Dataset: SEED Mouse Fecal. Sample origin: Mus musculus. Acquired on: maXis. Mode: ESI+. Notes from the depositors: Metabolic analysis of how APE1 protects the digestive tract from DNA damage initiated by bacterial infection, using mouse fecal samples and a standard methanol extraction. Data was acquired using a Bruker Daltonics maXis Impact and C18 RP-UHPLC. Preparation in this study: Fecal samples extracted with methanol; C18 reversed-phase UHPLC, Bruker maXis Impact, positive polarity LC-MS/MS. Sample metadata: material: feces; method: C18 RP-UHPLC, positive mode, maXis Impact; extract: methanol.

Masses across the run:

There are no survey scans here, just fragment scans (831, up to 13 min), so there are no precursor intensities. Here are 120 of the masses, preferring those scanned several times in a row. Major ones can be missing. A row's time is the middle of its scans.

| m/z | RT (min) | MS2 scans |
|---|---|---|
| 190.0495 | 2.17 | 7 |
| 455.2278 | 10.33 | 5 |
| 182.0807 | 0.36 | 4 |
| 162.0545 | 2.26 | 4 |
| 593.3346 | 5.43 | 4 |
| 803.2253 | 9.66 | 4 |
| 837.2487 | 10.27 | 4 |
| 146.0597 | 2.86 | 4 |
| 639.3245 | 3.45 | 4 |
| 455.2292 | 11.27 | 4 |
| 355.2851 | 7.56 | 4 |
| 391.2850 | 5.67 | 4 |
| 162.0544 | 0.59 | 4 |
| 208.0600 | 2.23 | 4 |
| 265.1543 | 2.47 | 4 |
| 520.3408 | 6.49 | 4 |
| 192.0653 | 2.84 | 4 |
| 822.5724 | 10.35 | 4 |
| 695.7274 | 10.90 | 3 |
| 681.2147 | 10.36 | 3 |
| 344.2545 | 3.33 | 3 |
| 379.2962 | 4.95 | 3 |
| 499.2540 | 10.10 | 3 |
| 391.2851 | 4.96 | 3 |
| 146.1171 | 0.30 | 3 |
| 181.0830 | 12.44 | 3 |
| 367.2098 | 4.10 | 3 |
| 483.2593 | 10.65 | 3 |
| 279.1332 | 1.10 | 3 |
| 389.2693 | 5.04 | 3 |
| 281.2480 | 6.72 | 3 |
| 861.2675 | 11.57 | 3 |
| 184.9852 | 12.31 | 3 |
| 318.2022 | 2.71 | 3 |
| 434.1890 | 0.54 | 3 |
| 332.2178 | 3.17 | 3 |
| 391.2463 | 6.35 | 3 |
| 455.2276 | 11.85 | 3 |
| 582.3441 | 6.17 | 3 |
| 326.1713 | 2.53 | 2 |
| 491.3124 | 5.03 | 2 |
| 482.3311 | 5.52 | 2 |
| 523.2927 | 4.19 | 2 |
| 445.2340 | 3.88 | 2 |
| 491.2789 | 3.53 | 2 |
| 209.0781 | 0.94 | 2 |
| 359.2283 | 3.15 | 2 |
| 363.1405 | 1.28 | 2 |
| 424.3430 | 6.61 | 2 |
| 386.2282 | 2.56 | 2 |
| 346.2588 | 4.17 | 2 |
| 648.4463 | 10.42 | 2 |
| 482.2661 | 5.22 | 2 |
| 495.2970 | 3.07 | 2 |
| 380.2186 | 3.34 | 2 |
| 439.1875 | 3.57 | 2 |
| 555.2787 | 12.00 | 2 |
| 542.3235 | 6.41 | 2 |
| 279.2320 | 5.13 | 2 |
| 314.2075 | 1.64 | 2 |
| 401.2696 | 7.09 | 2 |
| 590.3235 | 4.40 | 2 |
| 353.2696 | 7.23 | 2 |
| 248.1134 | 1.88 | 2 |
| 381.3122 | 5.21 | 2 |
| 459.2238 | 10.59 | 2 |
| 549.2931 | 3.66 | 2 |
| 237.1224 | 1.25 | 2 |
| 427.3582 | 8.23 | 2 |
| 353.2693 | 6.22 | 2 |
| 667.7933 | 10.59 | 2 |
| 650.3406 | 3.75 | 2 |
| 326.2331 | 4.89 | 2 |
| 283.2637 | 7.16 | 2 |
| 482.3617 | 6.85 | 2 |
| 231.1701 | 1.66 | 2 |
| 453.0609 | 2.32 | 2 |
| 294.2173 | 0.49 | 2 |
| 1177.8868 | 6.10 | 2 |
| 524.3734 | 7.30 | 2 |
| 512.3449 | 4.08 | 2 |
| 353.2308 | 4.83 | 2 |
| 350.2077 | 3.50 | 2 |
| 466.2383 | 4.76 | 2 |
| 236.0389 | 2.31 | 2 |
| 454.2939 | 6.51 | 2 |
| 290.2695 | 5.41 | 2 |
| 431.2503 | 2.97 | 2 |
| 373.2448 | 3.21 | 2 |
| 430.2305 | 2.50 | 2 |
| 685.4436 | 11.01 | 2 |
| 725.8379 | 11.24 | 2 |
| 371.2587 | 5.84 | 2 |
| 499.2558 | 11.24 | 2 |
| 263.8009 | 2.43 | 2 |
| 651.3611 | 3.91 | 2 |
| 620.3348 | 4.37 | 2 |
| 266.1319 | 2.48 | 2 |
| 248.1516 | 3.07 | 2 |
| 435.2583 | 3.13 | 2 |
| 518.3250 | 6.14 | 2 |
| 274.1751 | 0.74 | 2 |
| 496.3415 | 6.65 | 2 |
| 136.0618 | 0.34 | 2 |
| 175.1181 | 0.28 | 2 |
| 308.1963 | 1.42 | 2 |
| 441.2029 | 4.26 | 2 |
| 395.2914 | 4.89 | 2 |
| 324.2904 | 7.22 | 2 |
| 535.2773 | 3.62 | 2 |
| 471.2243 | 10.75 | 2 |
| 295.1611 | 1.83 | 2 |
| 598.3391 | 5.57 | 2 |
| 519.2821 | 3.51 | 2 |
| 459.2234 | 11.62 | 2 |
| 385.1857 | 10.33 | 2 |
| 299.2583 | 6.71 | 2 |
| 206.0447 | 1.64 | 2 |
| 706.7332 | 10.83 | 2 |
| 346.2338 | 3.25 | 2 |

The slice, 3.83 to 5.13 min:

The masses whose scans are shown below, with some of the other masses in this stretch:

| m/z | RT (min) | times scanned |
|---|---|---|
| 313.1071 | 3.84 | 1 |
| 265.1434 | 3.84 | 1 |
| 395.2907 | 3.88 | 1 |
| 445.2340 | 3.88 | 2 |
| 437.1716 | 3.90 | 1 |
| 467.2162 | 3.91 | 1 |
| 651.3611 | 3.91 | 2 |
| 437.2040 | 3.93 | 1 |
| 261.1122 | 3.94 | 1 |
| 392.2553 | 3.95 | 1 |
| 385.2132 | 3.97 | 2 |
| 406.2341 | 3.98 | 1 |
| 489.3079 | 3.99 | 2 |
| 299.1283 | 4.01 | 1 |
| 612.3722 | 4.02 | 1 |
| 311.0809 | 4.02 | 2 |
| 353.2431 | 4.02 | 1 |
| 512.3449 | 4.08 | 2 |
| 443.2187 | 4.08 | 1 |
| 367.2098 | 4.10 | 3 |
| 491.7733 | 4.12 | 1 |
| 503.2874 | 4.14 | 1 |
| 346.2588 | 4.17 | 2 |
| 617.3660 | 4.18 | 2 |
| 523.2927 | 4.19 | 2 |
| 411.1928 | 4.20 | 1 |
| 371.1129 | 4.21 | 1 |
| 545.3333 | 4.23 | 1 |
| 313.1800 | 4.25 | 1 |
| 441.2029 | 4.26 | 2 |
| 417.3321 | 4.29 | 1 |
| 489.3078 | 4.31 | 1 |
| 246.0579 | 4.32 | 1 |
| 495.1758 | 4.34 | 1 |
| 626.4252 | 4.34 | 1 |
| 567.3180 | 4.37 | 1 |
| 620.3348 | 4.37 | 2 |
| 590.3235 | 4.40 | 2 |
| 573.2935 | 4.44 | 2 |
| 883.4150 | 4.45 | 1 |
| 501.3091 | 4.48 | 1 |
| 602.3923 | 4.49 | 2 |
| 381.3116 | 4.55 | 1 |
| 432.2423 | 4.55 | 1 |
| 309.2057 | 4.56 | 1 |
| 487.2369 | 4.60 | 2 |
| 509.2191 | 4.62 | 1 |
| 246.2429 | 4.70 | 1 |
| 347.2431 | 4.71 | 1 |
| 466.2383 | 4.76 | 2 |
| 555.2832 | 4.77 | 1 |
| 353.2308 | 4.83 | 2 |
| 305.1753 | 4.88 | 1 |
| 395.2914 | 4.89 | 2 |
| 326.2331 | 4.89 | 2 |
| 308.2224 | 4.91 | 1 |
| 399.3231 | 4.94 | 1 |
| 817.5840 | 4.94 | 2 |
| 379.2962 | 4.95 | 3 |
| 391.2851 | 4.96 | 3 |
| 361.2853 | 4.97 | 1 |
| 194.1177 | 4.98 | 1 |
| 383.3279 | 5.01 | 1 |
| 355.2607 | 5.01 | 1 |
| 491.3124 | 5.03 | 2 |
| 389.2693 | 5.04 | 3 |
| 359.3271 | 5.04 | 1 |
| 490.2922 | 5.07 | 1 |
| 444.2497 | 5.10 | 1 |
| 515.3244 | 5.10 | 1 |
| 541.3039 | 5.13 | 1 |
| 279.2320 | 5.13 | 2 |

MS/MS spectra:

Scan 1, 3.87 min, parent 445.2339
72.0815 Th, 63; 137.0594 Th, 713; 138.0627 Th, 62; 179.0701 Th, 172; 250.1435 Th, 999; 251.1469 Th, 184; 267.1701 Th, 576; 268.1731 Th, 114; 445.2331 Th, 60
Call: [M+H]+ of C24H32N2O6; best candidate, uncertain: JBIR-94, COc1cc(CCC(=O)NCCCCNC(=O)CCc2ccc(O)c(OC)c2)ccc1O.
Peak formulas, by exact mass: 72.0815: C4H10N+; 137.0594: C8H9O2+; 179.0701: C10H11O3+; 250.1435: C14H20NO3+; 267.1701: C14H23N2O3+; 445.2331: C24H33N2O6+ precursor
Possible structures for C24H32N2O6 [M+H]+ (probability): 0.69 JBIR-94, COc1cc(CCC(=O)NCCCCNC(=O)CCc2ccc(O)c(OC)c2)ccc1O; 0.31 none of these

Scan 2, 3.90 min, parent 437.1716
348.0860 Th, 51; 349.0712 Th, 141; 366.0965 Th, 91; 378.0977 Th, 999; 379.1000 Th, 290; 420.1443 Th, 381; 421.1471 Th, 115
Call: Tentative formulas, best first: C24H25N2O6+, score 0.69; C16H29N4O8S+, score 0.11; C22H27ClN4NaO2+, score 0.09. If C24H25N2O6+: fragments: 420.1443 C24H22NO6+, 378.0977 C21H16NO6+, 366.0965 C20H16NO6+, 349.0712 C20H13O6+, 348.0860 C20H14NO5+. Neutral losses: NH3 to 420.1443, C3H9N to 378.0977.

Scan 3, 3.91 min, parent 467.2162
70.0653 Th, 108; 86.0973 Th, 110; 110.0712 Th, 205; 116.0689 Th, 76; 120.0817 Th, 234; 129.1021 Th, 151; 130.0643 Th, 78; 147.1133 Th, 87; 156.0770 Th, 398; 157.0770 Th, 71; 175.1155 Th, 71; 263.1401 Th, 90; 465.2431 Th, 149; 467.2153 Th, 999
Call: Elutes with scan 1, and the two masses fit one molecule, C24H32N2O6, as [M+H]+ there and [M+Na]+ here. The ion is then C24H32N2NaO6+.
Peak formulas, by exact mass: 70.0653: C4H8N+; 86.0973: C5H12N+; 129.1021: C6H13N2O+; 130.0643: C9H8N+; 147.1133: C6H15N2O2+; 467.2153: C24H32N2NaO6+ precursor

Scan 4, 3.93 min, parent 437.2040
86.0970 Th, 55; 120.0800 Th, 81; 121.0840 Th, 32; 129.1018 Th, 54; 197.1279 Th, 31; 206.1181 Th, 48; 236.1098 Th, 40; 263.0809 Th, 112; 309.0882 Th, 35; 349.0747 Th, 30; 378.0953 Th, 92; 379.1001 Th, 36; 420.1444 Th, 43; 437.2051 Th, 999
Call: Likely formula C23H30N2O5 ([M+Na]+, ion C23H30N2NaO5+). Another ion of the same compound would help confirm this.
Peak formulas, by exact mass: 86.0970: C5H12N+; 120.0800: C8H10N+; 129.1018: C6H13N2O+; 197.1279: C10H17N2O2+; 206.1181: C12H16NO2+; 437.2051: C23H30N2NaO5+ precursor

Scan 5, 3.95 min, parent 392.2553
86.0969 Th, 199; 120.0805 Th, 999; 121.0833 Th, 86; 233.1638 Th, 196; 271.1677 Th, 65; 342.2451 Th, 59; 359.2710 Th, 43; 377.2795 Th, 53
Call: [M+H]+ of C21H33N3O4; a weak lead is Phe-Leu-Ile, CCC(C)C(NC(=O)C(CC(C)C)NC(=O)C(N)Cc1ccccc1)C(=O)O or something close to it.
Peak formulas, by exact mass: 86.0969: C5H12N+; 120.0805: C8H10N+; 233.1638: C14H21N2O+

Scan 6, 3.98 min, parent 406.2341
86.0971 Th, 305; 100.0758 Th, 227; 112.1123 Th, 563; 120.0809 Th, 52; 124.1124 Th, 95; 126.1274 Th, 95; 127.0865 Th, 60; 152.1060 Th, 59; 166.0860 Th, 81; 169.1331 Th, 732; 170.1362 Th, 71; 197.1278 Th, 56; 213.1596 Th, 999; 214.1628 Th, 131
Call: Best ion formula, uncertain: C21H32N3O5+.
Peak formulas, by exact mass: 86.0971: C5H12N+; 100.0758: C5H10NO+; 112.1123: C7H14N+; 120.0809: C8H10N+; 124.1124: C8H14N+; 126.1274: C8H16N+; 127.0865: C6H11N2O+; 152.1060: C9H14NO+; 166.0860: C9H12NO2+; 169.1331: C9H17N2O+; 197.1278: C10H17N2O2+; 213.1596: C11H21N2O2+

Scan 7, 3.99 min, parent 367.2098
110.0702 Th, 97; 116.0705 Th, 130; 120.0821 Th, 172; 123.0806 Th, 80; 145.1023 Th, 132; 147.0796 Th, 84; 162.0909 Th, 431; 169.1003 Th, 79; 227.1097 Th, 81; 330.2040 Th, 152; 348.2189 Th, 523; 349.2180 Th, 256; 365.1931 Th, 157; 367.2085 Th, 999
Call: Low-mass fragments fit 169.1003 C13H13+, 123.0806 C8H11O+, 116.0705 C5H10NO2+.

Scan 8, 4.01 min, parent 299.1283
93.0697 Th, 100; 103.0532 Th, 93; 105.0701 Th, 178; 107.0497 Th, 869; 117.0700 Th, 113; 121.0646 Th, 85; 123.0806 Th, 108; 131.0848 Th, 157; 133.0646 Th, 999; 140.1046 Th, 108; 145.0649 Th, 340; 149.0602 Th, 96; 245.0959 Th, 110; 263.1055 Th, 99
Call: Likely Enterolactone, O=C1OCC(Cc2cccc(O)c2)C1Cc1cccc(O)c1 or a close isomer (C18H18O4, [M+H]+).
Peak formulas, by exact mass: 93.0697: C7H9+; 103.0532: C8H7+; 105.0701: C8H9+; 107.0497: C7H7O+; 117.0700: C9H9+; 121.0646: C8H9O+; 123.0806: C8H11O+; 131.0848: C10H11+; 133.0646: C9H9O+; 145.0649: C10H9O+; 149.0602: C9H9O2+; 245.0959: C18H13O+; 263.1055: C18H15O2+
Possible structures for C18H18O4 [M+H]+ (probability): 0.10 Enterolactone, O=C1OCC(Cc2cccc(O)c2)C1Cc1cccc(O)c1; 0.90 none of these

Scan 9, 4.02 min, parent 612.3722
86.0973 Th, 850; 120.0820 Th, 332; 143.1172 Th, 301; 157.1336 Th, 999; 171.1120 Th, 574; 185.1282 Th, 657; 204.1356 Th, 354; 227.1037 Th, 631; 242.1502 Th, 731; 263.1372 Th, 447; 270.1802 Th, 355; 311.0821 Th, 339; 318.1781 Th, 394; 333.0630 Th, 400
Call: Low-mass fragments fit 157.1336 C8H17N2O+.

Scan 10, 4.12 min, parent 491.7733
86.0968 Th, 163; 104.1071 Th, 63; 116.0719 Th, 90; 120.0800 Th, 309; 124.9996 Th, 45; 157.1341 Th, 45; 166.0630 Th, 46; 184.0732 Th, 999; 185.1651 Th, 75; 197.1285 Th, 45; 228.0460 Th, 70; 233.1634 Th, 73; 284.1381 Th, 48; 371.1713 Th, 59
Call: Low-mass fragments fit 120.0800 C8H10N+, 104.1071 C5H14NO+, 86.0968 C5H12N+. Often a marker: 120.0800 (phenylalanine immonium); isomers are possible.

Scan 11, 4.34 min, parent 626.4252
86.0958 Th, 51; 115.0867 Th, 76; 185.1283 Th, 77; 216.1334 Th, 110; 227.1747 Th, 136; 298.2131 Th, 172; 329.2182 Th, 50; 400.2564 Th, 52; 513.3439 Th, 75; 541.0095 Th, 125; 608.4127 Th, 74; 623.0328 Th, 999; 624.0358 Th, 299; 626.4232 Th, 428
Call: Low-mass fragments fit 115.0867 C5H11N2O+, 86.0958 C5H12N+.

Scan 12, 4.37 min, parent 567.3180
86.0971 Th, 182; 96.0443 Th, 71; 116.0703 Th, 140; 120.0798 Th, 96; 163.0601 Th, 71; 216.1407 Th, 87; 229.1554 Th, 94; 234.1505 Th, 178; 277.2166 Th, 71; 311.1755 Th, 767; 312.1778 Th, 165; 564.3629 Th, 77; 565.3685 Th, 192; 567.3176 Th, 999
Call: Low-mass fragments fit 120.0798 C8H10N+, 116.0703 C5H10NO2+, 86.0971 C5H12N+.

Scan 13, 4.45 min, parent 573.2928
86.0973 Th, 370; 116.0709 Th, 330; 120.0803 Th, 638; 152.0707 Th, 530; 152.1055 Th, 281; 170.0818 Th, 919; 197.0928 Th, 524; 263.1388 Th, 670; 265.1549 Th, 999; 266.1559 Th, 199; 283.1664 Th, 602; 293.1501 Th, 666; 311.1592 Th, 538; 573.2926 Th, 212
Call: Low-mass fragments fit 170.0818 C8H12NO3+, 152.0707 C8H10NO2+, 120.0803 C8H10N+, 116.0709 C5H10NO2+. Often a marker: 120.0803 (phenylalanine immonium); isomers are possible.

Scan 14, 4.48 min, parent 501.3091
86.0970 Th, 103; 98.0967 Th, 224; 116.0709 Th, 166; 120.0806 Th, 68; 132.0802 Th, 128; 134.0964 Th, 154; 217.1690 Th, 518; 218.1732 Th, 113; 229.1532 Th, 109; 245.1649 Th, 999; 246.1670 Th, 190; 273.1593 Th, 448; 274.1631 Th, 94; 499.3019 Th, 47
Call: Low-mass fragments fit 134.0964 C9H12N+, 132.0802 C9H10N+, 120.0806 C8H10N+, 116.0709 C5H10NO2+, 98.0967 C6H12N+, 86.0970 C5H12N+.

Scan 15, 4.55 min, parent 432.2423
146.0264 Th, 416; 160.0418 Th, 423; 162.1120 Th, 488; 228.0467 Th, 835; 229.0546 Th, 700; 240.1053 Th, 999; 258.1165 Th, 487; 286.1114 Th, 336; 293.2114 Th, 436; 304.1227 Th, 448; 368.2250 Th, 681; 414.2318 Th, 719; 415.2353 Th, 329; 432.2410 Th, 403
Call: Likely formula C21H37NO6S ([M+H]+, ion C21H38NO6S+).
Peak formulas, by exact mass: 146.0264: C5H8NO2S+; 160.0418: C6H10NO2S+; 162.1120: C7H16NO3+; 228.0467: C13H10NOS+; 229.0546: C13H11NOS+•; 240.1053: C12H18NO2S+; 258.1165: C12H20NO3S+; 286.1114: C13H20NO4S+; 293.2114: C18H29O3+; 304.1227: C13H22NO5S+; 368.2250: C20H34NO3S+; 414.2318: C21H36NO5S+; 432.2410: C21H38NO6S+ precursor

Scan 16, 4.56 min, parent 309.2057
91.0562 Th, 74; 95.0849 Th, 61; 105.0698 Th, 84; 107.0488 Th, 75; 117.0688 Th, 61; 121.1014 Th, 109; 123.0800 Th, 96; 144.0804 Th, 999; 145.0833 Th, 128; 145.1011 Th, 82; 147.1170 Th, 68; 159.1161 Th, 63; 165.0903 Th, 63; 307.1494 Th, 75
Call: Composition C18H29O4+; not identified further. A better scan would help confirm this. Much of the strong signal is not assigned to this ion.

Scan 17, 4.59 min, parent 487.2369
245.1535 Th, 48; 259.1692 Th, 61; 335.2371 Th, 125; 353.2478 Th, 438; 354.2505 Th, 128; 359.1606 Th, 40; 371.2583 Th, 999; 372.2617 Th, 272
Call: Best ion formula, uncertain: C24H39O8S+. A better scan would help confirm this.

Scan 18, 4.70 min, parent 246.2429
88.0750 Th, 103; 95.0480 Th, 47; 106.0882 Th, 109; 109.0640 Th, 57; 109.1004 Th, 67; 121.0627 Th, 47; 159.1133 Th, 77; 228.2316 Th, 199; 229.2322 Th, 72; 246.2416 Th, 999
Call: Composition C14H32NO2+; not identified further. A better scan would help confirm this.

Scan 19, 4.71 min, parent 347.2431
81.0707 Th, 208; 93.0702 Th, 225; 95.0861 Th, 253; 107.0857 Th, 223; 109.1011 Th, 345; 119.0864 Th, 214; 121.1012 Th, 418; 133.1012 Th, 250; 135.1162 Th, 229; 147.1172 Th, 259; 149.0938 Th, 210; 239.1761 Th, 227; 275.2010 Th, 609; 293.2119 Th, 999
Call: Likely formula C18H34O6 ([M+H]+, ion C18H35O6+). Likely class: Fatty Acyls.
Peak formulas, by exact mass: 81.0707: C6H9+; 93.0702: C7H9+; 95.0861: C7H11+; 107.0857: C8H11+; 109.1011: C8H13+; 121.1012: C9H13+; 133.1012: C10H13+; 135.1162: C10H15+; 147.1172: C11H15+; 275.2010: C18H27O2+; 293.2119: C18H29O3+

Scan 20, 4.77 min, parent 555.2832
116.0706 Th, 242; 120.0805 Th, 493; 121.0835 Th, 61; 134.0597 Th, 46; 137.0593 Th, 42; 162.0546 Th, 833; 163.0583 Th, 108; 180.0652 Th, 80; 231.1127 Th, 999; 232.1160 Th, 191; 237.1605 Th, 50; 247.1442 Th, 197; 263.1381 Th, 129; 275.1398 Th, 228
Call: Best ion formula, uncertain: C29H39N4O7+.
Peak formulas, by exact mass: 116.0706: C5H10NO2+; 120.0805: C8H10N+; 134.0597: C8H8NO+; 137.0593: C8H9O2+; 162.0546: C9H8NO2+; 180.0652: C9H10NO3+; 231.1127: C13H15N2O2+; 237.1605: C13H21N2O2+; 247.1442: C14H19N2O2+; 263.1381: C14H19N2O3+; 275.1398: C15H19N2O3+

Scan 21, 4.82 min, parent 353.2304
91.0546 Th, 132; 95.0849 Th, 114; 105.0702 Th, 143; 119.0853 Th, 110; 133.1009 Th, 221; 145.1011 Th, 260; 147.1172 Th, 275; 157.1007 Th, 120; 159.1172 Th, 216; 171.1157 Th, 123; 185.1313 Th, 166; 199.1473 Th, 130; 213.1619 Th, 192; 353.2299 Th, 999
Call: Best ion formula, uncertain: C20H33O5+. A better scan would help confirm this.
Peak formulas, by exact mass: 91.0546: C7H7+; 95.0849: C7H11+; 105.0702: C8H9+; 119.0853: C9H11+; 133.1009: C10H13+; 145.1011: C11H13+; 147.1172: C11H15+; 157.1007: C12H13+; 159.1172: C12H15+; 171.1157: C13H15+; 185.1313: C14H17+; 353.2299: C20H33O5+ precursor

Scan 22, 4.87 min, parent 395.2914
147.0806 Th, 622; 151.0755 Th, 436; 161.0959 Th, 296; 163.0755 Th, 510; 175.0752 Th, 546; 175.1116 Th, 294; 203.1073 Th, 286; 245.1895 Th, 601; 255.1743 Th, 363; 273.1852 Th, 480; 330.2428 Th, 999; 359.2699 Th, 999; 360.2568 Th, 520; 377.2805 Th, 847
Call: Likely formula C22H38N2O4 ([M+H]+, ion C22H39N2O4+). A better scan would help confirm this.
Peak formulas, by exact mass: 147.0806: C10H11O+; 151.0755: C9H11O2+; 161.0959: C11H13O+; 163.0755: C10H11O2+; 175.0752: C11H11O2+; 175.1116: C12H15O+; 203.1073: C13H15O2+; 245.1895: C17H25O+; 330.2428: C21H32NO2+; 359.2699: C22H35N2O2+; 377.2805: C22H37N2O3+

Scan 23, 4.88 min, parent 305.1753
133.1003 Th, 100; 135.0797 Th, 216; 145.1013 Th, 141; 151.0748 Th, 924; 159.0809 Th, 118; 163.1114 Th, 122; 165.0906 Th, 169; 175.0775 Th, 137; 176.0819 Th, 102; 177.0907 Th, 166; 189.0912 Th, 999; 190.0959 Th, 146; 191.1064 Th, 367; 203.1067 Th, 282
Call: Composition C18H25O4+; not identified further.
Peak formulas, by exact mass: 133.1003: C10H13+; 135.0797: C9H11O+; 145.1013: C11H13+; 151.0748: C9H11O2+; 159.0809: C11H11O+; 163.1114: C11H15O+; 165.0906: C10H13O2+; 177.0907: C11H13O2+; 189.0912: C12H13O2+; 191.1064: C12H15O2+; 203.1067: C13H15O2+

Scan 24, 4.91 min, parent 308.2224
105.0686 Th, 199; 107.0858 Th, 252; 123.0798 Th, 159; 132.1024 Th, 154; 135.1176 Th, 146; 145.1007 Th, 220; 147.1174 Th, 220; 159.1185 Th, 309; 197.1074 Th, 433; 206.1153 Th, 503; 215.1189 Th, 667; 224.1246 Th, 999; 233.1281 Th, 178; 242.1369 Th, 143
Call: Best ion formula, uncertain: C18H30NO3+. Much of the strong signal is not assigned to this ion.

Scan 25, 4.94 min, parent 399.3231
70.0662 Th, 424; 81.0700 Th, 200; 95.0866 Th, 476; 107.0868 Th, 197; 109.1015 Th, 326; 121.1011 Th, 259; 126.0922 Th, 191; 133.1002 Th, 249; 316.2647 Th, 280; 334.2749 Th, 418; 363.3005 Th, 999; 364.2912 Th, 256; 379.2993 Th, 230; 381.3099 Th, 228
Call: Likely formula C22H42N2O4 ([M+H]+, ion C22H43N2O4+). A better scan would help confirm this.
Peak formulas, by exact mass: 81.0700: C6H9+; 109.1015: C8H13+; 121.1011: C9H13+; 126.0922: C7H12NO+; 133.1002: C10H13+; 316.2647: C21H34NO+; 334.2749: C21H36NO2+; 363.3005: C22H39N2O2+; 381.3099: C22H41N2O3+

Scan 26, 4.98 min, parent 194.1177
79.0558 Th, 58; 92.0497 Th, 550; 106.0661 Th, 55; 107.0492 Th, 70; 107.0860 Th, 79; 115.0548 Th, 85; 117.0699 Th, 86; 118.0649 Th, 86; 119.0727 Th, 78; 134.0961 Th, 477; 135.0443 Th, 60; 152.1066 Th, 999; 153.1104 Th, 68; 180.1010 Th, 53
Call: [M+H]+ of C11H15NO2, probably fusaric acid methyl ester, CCCCc1ccc(C(=O)OC)nc1.
Peak formulas, by exact mass: 92.0497: C6H6N+; 107.0492: C7H7O+; 107.0860: C8H11+; 115.0548: C9H7+; 117.0699: C9H9+; 118.0649: C8H8N+; 134.0961: C9H12N+ (piece *c1ccc(CCCC)cn1); 135.0443: C8H7O2+; 152.1066: C9H14NO+; 180.1010: C10H14NO2+
Possible structures for C11H15NO2 [M+H]+ (probability): 0.77 fusaric acid methyl ester, CCCCc1ccc(C(=O)OC)nc1; 0.23 none of these

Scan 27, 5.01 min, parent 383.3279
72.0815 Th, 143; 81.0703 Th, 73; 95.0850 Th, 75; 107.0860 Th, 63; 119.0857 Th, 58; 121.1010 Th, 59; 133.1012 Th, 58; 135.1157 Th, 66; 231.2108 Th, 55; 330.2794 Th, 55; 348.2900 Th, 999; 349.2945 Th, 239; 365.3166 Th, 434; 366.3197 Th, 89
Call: Likely formula C22H42N2O3 ([M+H]+, ion C22H43N2O3+).
Peak formulas, by exact mass: 72.0815: C4H10N+; 81.0703: C6H9+; 95.0850: C7H11+; 107.0860: C8H11+; 119.0857: C9H11+; 121.1010: C9H13+; 133.1012: C10H13+; 135.1157: C10H15+; 330.2794: C22H36NO+; 348.2900: C22H38NO2+; 365.3166: C22H41N2O2+

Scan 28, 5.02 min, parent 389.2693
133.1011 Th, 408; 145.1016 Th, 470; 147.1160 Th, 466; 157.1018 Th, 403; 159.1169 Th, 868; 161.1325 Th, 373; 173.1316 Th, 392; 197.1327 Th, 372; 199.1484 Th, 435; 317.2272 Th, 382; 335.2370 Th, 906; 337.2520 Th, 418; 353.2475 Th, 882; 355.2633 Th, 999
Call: Composition C24H37O4+; not identified further.
Peak formulas, by exact mass: 133.1011: C10H13+; 145.1016: C11H13+; 147.1160: C11H15+; 157.1018: C12H13+; 159.1169: C12H15+; 161.1325: C12H17+; 173.1316: C13H17+; 197.1327: C15H17+; 199.1484: C15H19+; 317.2272: C24H29+; 335.2370: C24H31O+; 353.2475: C24H33O2+

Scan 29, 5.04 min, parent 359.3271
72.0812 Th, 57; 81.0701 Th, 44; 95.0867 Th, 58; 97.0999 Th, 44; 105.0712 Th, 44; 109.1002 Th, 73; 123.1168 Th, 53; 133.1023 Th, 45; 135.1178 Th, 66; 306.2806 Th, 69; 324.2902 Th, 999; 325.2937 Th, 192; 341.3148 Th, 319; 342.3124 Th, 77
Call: Likely formula C20H42N2O3 ([M+H]+, ion C20H43N2O3+).
Peak formulas, by exact mass: 72.0812: C4H10N+; 81.0701: C6H9+; 109.1002: C8H13+; 123.1168: C9H15+; 306.2806: C20H36NO+; 324.2902: C20H38NO2+; 341.3148: C20H41N2O2+
Possible structures for C20H42N2O3 [M+H]+ (probability): 0.09 NCCCCNC(=O)CCCCCCCCC(O)CCCCCCO (in silico); 0.07 NCCCCNC(=O)CCCCCCCC(O)CCCCCCCO (in silico); 0.84 none of these

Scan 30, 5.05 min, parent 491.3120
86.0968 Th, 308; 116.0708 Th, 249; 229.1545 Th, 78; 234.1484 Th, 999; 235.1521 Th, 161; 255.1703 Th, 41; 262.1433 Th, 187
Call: Best ion formula, uncertain: C27H43N2O6+.
Peak formulas, by exact mass: 86.0968: C5H12N+; 116.0708: C5H10NO2+; 229.1545: C11H21N2O3+; 234.1484: C14H20NO2+; 255.1703: C13H23N2O3+; 262.1433: C15H20NO3+

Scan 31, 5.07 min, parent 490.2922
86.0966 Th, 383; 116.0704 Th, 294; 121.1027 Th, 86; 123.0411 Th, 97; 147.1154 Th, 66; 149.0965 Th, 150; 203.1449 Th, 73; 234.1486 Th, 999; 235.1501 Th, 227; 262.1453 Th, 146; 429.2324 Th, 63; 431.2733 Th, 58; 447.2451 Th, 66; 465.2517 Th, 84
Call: Low-mass fragments fit 149.0965 C10H13O+, 116.0704 C5H10NO2+, 86.0966 C5H12N+. Often a marker: 86.0966 (leucine or isoleucine immonium); isomers are possible.

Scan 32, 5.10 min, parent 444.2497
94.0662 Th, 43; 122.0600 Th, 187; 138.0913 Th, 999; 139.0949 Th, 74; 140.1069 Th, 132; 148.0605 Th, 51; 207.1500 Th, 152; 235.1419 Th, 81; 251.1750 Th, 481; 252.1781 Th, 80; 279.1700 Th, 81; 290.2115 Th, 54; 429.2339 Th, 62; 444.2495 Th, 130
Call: Low-mass fragments fit 140.1069 C8H14NO+, 138.0913 C8H12NO+.

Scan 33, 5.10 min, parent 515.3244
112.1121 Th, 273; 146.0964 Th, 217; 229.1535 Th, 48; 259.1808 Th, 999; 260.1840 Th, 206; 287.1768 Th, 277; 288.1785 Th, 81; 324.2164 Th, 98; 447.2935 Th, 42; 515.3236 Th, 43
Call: Likely formula C28H42N4O5 ([M+H]+, ion C28H43N4O5+).
Peak formulas, by exact mass: 112.1121: C7H14N+; 146.0964: C10H12N+; 229.1535: C11H21N2O3+; 259.1808: C16H23N2O+; 287.1768: C17H23N2O2+; 324.2164: C18H30NO4+; 447.2935: C24H39N4O4+; 515.3236: C28H43N4O5+ precursor

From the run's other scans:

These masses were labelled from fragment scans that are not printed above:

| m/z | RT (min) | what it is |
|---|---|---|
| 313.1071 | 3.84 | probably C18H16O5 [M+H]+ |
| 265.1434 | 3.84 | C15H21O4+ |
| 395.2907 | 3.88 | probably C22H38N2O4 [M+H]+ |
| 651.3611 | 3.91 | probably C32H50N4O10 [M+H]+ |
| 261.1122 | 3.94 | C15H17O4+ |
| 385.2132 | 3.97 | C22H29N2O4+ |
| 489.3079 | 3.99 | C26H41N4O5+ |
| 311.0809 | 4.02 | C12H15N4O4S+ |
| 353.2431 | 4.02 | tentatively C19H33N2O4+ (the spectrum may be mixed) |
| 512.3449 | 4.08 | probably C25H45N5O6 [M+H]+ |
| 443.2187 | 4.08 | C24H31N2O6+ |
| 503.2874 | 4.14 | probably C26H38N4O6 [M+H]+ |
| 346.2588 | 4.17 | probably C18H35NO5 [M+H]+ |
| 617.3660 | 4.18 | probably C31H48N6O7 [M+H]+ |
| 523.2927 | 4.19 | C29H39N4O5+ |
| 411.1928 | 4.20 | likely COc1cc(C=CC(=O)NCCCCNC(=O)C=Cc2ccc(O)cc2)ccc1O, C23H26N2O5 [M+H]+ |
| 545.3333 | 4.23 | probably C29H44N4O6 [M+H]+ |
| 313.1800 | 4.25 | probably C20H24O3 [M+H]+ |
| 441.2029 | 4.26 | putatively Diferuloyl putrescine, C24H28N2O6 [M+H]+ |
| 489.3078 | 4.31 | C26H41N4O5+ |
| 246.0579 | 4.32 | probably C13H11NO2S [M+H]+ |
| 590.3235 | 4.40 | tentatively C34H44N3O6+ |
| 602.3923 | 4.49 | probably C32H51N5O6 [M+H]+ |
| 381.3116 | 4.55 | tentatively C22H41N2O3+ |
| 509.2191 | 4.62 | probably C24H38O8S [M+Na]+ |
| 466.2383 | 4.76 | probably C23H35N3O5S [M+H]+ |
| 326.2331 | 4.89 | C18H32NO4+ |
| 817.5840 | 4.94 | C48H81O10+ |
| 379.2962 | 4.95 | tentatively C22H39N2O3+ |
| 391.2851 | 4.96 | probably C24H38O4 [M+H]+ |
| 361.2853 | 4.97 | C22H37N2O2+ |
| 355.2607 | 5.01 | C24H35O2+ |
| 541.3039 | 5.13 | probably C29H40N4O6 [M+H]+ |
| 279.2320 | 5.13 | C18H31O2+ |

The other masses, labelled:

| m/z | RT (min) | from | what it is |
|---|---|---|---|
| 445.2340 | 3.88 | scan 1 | tentatively JBIR-94, C24H32N2O6 [M+H]+ |
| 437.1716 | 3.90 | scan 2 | unknown |
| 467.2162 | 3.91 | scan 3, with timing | probably [M+Na]+ of the molecule that gives 445.2340 (tentatively JBIR-94) |
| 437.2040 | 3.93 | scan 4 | probably C23H30N2O5 [M+Na]+ |
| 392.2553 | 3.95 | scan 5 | tentatively Phe-Leu-Ile or an isomer, C21H33N3O4 [M+H]+ |
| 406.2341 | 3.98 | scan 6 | tentatively C21H32N3O5+ |
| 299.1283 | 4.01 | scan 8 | likely Enterolactone or an isomer, C18H18O4 [M+H]+ |
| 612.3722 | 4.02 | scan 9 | unknown |
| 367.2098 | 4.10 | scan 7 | unknown |
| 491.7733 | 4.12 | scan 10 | unknown |
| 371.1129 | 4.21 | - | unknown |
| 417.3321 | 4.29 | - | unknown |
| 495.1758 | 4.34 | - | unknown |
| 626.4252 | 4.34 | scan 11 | unknown |
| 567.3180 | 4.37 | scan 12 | unknown |
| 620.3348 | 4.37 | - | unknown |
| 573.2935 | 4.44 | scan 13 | unknown |
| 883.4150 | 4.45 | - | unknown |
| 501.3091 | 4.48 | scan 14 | unknown |
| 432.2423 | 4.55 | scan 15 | probably C21H37NO6S [M+H]+ |
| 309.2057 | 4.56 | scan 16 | probably C18H29O4+ (the spectrum may be mixed) |
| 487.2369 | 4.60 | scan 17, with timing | probably [M+H]+ of the molecule that gives 509.2191 (C24H38O8S) |
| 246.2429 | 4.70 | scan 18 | probably C14H32NO2+ |
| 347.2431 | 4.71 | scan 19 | probably C18H34O6 [M+H]+ |
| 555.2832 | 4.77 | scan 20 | tentatively C29H39N4O7+ |
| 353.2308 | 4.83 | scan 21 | tentatively C20H33O5+ |
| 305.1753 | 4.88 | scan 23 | C18H25O4+ |
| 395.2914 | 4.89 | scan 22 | probably C22H38N2O4 [M+H]+ |
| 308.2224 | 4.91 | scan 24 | tentatively C18H30NO3+ (the spectrum may be mixed) |
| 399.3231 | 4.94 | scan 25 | probably C22H42N2O4 [M+H]+ |
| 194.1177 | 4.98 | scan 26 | likely fusaric acid methyl ester, C11H15NO2 [M+H]+ |
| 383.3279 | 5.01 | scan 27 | probably C22H42N2O3 [M+H]+ |
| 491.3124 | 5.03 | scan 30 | tentatively C27H43N2O6+ |
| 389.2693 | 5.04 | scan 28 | C24H37O4+ |
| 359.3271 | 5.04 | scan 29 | probably C20H42N2O3 [M+H]+ |
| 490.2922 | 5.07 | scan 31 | unknown |
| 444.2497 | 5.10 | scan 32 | unknown |
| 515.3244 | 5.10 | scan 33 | probably C28H42N4O5 [M+H]+ |

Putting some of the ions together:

- At 3.88 min, 2 masses probably come from one molecule, tentatively JBIR-94 (C24H32N2O6): 445.2340 [M+H]+ and 467.2162 [M+Na]+.
- At 4.62 min, 2 masses probably come from one molecule, C24H38O8S: 509.2191 [M+Na]+ and 487.2369 [M+H]+.